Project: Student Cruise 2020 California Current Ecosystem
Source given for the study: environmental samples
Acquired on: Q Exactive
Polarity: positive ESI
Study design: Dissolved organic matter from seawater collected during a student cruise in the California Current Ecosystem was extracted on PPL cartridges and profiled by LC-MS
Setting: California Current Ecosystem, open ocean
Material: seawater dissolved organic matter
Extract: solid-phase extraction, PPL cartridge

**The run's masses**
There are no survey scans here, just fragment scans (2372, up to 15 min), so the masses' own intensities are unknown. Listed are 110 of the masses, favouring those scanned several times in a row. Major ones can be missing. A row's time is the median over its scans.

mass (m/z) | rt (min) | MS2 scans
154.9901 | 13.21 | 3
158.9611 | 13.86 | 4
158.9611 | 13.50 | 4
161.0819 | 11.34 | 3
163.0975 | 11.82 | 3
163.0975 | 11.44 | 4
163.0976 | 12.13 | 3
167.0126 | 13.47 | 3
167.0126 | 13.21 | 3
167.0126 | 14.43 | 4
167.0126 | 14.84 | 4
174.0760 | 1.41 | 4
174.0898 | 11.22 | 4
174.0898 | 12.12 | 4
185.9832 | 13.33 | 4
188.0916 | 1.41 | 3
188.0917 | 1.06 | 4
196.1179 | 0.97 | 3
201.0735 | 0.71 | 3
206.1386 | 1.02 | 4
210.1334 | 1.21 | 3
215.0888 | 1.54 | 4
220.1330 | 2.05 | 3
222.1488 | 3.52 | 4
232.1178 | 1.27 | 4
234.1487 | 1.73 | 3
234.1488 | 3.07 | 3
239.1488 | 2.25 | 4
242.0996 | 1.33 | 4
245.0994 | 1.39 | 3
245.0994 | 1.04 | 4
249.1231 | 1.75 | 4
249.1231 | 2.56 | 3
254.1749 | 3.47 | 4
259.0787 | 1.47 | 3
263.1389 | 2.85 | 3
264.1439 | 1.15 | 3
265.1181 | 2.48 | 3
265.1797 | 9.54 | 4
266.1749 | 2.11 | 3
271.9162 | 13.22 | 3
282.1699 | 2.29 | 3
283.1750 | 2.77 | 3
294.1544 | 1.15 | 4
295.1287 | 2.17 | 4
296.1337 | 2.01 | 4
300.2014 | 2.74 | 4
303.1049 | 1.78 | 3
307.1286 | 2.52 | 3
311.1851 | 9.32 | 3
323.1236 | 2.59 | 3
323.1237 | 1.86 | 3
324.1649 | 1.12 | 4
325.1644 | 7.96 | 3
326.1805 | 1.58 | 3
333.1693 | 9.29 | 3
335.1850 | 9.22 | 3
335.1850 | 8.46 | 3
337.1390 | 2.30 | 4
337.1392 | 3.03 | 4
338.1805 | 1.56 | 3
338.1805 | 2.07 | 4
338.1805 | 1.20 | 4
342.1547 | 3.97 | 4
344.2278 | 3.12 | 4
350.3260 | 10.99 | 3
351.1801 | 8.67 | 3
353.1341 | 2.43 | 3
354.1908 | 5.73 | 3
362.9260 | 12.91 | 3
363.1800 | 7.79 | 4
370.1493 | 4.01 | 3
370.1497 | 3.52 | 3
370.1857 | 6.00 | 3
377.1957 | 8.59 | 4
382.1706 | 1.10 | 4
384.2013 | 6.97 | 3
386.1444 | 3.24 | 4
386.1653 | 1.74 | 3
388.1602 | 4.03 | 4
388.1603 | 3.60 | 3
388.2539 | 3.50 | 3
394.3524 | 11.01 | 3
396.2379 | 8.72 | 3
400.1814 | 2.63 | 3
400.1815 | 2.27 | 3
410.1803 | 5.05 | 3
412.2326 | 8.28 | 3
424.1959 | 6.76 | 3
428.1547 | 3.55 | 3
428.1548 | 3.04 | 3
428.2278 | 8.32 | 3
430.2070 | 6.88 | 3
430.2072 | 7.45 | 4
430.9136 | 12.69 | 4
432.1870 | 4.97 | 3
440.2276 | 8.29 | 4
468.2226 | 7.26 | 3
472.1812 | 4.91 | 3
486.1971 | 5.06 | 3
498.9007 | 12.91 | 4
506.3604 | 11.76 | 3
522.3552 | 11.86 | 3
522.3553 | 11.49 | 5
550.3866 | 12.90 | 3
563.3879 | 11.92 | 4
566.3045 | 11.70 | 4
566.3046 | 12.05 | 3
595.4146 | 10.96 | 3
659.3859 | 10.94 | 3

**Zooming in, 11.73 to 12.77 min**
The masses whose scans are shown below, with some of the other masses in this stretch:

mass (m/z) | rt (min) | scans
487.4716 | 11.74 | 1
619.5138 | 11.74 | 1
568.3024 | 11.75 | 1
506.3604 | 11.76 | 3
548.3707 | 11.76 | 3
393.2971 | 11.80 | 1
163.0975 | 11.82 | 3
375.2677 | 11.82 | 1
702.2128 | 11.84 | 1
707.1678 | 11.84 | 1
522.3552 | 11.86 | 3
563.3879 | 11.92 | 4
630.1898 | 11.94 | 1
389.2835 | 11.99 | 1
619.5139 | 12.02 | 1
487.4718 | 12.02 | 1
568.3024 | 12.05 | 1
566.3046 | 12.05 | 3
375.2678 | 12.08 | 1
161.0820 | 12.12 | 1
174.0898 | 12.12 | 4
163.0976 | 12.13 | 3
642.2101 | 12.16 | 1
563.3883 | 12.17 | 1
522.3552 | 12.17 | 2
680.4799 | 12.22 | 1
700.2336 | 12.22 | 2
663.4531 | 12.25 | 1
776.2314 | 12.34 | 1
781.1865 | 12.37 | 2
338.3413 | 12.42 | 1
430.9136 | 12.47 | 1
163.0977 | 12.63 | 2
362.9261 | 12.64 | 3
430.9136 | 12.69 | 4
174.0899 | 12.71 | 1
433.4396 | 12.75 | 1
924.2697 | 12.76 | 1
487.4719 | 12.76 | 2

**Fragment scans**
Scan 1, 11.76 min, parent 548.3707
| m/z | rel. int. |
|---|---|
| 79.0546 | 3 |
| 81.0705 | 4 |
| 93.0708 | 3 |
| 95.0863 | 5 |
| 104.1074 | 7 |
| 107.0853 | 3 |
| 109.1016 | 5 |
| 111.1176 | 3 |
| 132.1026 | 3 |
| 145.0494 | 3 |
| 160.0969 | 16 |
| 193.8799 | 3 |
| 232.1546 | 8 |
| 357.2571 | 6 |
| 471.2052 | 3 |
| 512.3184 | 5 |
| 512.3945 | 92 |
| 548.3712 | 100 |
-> Best ion formula, uncertain: C28H55NO7P+. This spectrum alone may not be enough to confirm it.

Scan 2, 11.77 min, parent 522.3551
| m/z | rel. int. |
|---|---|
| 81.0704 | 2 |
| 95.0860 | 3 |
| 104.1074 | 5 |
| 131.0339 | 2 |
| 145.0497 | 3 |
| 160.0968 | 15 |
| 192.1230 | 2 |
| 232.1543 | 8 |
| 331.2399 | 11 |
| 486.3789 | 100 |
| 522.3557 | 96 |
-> Neutral losses: HCl to 486.3789. Small ions: 104.1074 C5H14NO+.

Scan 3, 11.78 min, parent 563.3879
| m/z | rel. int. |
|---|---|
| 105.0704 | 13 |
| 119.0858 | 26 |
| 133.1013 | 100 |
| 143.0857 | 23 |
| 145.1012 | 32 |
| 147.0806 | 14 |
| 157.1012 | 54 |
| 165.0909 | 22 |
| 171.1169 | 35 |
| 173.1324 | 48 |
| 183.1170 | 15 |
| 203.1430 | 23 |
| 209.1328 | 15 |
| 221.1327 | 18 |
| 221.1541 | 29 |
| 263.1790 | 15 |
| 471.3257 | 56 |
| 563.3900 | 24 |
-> C40H51O2+; most likely C40H50O2 as [M+H]+. No structure assigned.
Peak formulas, by exact mass:
105.0704 C8H9+
119.0858 C9H11+
133.1013 C10H13+
143.0857 C11H11+
145.1012 C11H13+
147.0806 C10H11O+
157.1012 C12H13+
165.0909 C10H13O2+
171.1169 C13H15+
173.1324 C13H17+
183.1170 C14H15+
203.1430 C14H19O+
209.1328 C16H17+
221.1327 C17H17+
221.1541 C14H21O2+
471.3257 C33H43O2+ (loss of C7H8)
563.3900 precursor

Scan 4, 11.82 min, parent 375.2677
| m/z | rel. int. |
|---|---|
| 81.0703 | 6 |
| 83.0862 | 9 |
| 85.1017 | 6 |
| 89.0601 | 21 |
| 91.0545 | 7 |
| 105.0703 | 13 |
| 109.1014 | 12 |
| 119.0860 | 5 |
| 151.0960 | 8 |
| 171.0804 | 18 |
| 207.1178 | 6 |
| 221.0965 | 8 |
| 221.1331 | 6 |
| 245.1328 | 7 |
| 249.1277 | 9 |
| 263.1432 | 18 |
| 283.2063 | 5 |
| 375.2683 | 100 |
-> Best ion formula, uncertain: C27H35O+. This scan alone may not settle the call.
Peak formulas, by exact mass:
81.0703 C6H9+
83.0862 C6H11+
85.1017 C6H13+
91.0545 C7H7+
105.0703 C8H9+
109.1014 C8H13+
119.0860 C9H11+
171.0804 C12H11O+
207.1178 C16H15+ (loss of C11H20O)
221.0965 C16H13O+ (loss of C11H22)
221.1331 C17H17+ (loss of C10H18O)
245.1328 C19H17+ (loss of C8H18O)
249.1277 C18H17O+ (loss of C9H18)
263.1432 C19H19O+ (loss of C8H16)
283.2063 C20H27O+ (loss of C7H8)
375.2683 precursor

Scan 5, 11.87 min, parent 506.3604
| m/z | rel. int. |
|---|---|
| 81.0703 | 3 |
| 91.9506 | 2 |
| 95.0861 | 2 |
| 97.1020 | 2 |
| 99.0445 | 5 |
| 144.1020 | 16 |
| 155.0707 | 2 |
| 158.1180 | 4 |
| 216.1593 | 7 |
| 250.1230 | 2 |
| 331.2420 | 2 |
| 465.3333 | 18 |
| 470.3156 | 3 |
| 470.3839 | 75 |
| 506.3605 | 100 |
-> Small ions: 144.1020 C7H14NO2+, 99.0445 C5H7O2+.

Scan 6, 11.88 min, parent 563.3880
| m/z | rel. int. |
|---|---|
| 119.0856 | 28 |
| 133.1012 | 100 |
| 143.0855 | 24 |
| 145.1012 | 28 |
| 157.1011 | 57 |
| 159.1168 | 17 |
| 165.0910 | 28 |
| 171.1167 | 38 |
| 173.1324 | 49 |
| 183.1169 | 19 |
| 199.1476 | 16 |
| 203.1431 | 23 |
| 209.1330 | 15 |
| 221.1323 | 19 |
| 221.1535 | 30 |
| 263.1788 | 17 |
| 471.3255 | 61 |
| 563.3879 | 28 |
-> C40H51O2+; most likely C40H50O2 as [M+H]+. No structure assigned.
Peak formulas, by exact mass:
119.0856 C9H11+
133.1012 C10H13+
143.0855 C11H11+
145.1012 C11H13+
157.1011 C12H13+
159.1168 C12H15+
165.0910 C10H13O2+
171.1167 C13H15+
173.1324 C13H17+
183.1169 C14H15+
203.1431 C14H19O+
209.1330 C16H17+
221.1323 C17H17+
221.1535 C14H21O2+
471.3255 C33H43O2+ (loss of C7H8)
563.3879 precursor

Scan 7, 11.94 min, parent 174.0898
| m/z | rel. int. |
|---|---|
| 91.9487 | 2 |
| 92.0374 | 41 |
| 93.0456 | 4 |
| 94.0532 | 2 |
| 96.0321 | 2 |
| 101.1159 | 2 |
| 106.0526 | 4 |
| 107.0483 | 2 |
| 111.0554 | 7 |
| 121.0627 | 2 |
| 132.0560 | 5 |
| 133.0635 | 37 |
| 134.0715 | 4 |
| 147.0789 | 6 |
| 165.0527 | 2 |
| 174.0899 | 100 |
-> Neutral losses: HCN to 147.0789. Small ions: 134.0715 C7H8N3+, 132.0560 C7H6N3+.

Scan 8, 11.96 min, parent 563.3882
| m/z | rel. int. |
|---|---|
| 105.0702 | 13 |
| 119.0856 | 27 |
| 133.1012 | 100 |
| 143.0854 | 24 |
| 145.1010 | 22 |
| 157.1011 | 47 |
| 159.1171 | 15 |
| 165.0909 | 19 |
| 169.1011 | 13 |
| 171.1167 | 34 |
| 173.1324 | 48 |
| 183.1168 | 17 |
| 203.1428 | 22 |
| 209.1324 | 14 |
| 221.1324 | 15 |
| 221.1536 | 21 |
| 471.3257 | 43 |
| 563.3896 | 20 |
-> C40H51O2+; most likely C40H50O2 as [M+H]+. No structure assigned.
Peak formulas, by exact mass:
105.0702 C8H9+
119.0856 C9H11+
133.1012 C10H13+
143.0854 C11H11+
145.1010 C11H13+
157.1011 C12H13+
159.1171 C12H15+
165.0909 C10H13O2+
169.1011 C13H13+
171.1167 C13H15+
173.1324 C13H17+
183.1168 C14H15+
203.1428 C14H19O+
209.1324 C16H17+
221.1324 C17H17+
221.1536 C14H21O2+
471.3257 C33H43O2+ (loss of C7H8)
563.3896 precursor

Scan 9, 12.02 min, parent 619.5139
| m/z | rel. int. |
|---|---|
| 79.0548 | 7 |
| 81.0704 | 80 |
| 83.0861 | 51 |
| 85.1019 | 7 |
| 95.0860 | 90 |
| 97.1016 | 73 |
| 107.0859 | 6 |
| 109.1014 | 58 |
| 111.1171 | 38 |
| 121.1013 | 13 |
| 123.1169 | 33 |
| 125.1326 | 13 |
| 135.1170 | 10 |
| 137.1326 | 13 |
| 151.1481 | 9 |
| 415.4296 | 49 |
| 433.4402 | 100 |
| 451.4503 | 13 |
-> C35H71O8+; most likely C35H70O8 as [M+H]+. No structure assigned.
Peak formulas, by exact mass:
79.0548 C6H7+
81.0704 C6H9+
83.0861 C6H11+
85.1019 C6H13+
95.0860 C7H11+
97.1016 C7H13+
107.0859 C8H11+
109.1014 C8H13+
111.1171 C8H15+
121.1013 C9H13+
123.1169 C9H15+
125.1326 C9H17+
135.1170 C10H15+
137.1326 C10H17+
151.1481 C11H19+

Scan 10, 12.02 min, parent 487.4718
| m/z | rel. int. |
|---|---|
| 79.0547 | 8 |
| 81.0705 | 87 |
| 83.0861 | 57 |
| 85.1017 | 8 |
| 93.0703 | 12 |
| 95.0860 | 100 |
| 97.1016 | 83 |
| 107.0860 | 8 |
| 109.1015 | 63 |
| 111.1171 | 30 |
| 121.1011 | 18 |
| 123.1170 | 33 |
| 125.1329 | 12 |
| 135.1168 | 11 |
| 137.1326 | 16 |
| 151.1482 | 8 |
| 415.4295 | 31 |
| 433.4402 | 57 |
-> Tentatively triacontane-1,3,27,29-tetrol, CC(O)CC(O)CCCCCCCCCCCCCCCCCCCCCCCC(O)CCO or a related isomer (C30H62O4, [M+H]+).
Peak formulas, by exact mass:
79.0547 C6H7+
81.0705 C6H9+
83.0861 C6H11+
85.1017 C6H13+
93.0703 C7H9+
95.0860 C7H11+
97.1016 C7H13+
107.0860 C8H11+
109.1015 C8H13+
111.1171 C8H15+
121.1011 C9H13+
123.1170 C9H15+
125.1329 C9H17+
135.1168 C10H15+
137.1326 C10H17+
151.1482 C11H19+
415.4295 C30H55+
433.4402 C30H57O+ (loss of 3 H2O)
Ranked candidates for C30H62O4 [M+H]+:
triacontane-1,3,27,29-tetrol, CC(O)CC(O)CCCCCCCCCCCCCCCCCCCCCCCC(O)CCO (0.14)
none of these (0.86)

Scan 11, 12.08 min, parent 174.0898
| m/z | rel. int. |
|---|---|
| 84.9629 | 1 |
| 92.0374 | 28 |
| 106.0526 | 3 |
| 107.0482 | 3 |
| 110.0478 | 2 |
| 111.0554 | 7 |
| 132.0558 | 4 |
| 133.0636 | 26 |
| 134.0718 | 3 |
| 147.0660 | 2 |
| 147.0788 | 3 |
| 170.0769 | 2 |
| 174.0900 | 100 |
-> Neutral losses: HCN to 147.0788. Small ions: 147.0660 C6H11O4+, 134.0718 C7H8N3+, 132.0558 C7H6N3+.

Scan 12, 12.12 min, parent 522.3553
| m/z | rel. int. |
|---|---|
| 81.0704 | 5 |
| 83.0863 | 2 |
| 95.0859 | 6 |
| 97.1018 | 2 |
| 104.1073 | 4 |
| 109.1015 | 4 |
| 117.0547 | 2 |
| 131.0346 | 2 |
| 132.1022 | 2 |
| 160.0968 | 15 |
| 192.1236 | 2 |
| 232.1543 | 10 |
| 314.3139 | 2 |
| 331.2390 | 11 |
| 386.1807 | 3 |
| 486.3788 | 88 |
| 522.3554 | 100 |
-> Small ions: 95.0859 C7H11+, 81.0704 C6H9+.

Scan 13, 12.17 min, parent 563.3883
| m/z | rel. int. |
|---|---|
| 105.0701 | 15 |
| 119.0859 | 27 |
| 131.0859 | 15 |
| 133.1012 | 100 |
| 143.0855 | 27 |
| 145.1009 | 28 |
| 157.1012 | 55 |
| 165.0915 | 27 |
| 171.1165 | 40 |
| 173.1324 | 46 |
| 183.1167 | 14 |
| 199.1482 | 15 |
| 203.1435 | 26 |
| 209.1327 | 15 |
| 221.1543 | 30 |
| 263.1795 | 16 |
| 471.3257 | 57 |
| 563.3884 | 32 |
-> C40H51O2+; most likely C40H50O2 as [M+H]+. No structure assigned. Likely class: Prenol lipids.
Peak formulas, by exact mass:
105.0701 C8H9+
119.0859 C9H11+
131.0859 C10H11+
133.1012 C10H13+
143.0855 C11H11+
145.1009 C11H13+
157.1012 C12H13+
165.0915 C10H13O2+
171.1165 C13H15+
173.1324 C13H17+
183.1167 C14H15+
199.1482 C15H19+
203.1435 C14H19O+
209.1327 C16H17+
221.1543 C14H21O2+
263.1795 C20H23+
471.3257 C33H43O2+ (loss of C7H8)
563.3884 precursor

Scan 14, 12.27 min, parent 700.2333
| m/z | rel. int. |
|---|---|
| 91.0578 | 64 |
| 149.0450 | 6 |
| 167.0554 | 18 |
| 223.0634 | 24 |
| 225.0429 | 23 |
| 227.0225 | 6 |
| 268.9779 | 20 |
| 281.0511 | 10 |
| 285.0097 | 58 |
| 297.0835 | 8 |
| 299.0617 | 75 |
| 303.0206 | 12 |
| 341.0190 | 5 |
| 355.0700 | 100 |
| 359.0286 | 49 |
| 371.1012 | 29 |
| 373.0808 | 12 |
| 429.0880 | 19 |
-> Reads as siloxane background ion.

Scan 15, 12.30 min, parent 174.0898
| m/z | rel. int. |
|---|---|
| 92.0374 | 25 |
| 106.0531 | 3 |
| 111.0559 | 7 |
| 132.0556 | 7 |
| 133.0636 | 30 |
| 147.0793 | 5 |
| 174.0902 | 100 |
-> Neutral losses: HCN to 147.0793. Small ions: 132.0556 C7H6N3+, 111.0559 C5H7N2O+.

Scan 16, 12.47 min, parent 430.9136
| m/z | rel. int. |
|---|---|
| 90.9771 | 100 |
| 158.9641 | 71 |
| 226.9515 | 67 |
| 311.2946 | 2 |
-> Reads as salt cluster ion.

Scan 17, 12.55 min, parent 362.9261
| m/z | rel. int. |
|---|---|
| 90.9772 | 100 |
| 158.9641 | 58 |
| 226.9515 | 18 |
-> Reads as salt cluster ion.

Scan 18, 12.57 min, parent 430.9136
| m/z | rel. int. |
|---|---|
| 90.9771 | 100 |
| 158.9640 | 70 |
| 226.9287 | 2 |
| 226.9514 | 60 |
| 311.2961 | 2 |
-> Reads as salt cluster ion.

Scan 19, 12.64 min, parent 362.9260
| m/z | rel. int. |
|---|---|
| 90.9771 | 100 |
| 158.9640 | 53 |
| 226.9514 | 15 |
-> Reads as salt cluster ion.

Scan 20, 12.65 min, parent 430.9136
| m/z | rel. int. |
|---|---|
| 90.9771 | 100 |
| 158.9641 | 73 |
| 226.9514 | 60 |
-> Reads as salt cluster ion.

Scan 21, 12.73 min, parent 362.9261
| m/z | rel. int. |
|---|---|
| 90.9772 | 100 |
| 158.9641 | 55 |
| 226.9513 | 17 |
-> Reads as salt cluster ion.

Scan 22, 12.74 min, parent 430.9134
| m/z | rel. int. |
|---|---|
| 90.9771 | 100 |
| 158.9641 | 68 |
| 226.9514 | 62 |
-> Reads as salt cluster ion.

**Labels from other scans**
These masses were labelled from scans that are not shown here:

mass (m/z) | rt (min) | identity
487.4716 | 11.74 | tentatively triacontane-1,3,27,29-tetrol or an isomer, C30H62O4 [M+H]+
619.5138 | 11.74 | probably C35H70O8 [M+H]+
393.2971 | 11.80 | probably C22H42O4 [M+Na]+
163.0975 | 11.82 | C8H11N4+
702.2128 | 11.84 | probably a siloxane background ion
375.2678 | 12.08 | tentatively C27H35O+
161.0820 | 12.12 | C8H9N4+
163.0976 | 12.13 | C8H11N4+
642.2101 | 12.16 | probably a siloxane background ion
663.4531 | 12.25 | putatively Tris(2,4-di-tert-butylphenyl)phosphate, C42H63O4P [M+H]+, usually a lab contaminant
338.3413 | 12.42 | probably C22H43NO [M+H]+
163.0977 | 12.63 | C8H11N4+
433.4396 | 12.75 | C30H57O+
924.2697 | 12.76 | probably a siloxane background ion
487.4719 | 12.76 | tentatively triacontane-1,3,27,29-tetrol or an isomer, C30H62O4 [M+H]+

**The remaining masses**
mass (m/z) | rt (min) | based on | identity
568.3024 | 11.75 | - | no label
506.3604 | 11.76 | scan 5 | no label
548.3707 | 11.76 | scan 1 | tentatively C28H55NO7P+
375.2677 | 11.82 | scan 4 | tentatively C27H35O+
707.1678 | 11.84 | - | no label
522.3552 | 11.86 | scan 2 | no label
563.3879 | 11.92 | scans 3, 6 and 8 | probably C40H50O2 [M+H]+
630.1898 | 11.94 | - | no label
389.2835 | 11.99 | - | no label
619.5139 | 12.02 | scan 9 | probably C35H70O8 [M+H]+
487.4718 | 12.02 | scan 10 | tentatively triacontane-1,3,27,29-tetrol or an isomer, C30H62O4 [M+H]+
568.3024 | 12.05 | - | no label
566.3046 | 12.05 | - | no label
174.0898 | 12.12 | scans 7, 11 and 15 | no label
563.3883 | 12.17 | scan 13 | probably C40H50O2 [M+H]+
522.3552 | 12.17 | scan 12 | no label
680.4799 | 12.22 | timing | probably [M+NH4]+ of the molecule that gives 663.4531 (putatively Tris(2,4-di-tert-butylphenyl)phosphate), usually a lab contaminant
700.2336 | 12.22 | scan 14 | probably a siloxane background ion
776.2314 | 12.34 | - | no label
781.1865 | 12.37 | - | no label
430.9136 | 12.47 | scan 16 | probably a salt cluster ion
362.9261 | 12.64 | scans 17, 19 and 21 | probably a salt cluster ion
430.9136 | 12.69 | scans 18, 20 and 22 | probably a salt cluster ion
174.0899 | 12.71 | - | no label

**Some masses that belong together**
- At 12.25 min, 2 masses probably come from one molecule, putatively Tris(2,4-di-tert-butylphenyl)phosphate (C42H63O4P), usually a lab contaminant: 663.4531 [M+H]+ and 680.4799 [M+NH4]+.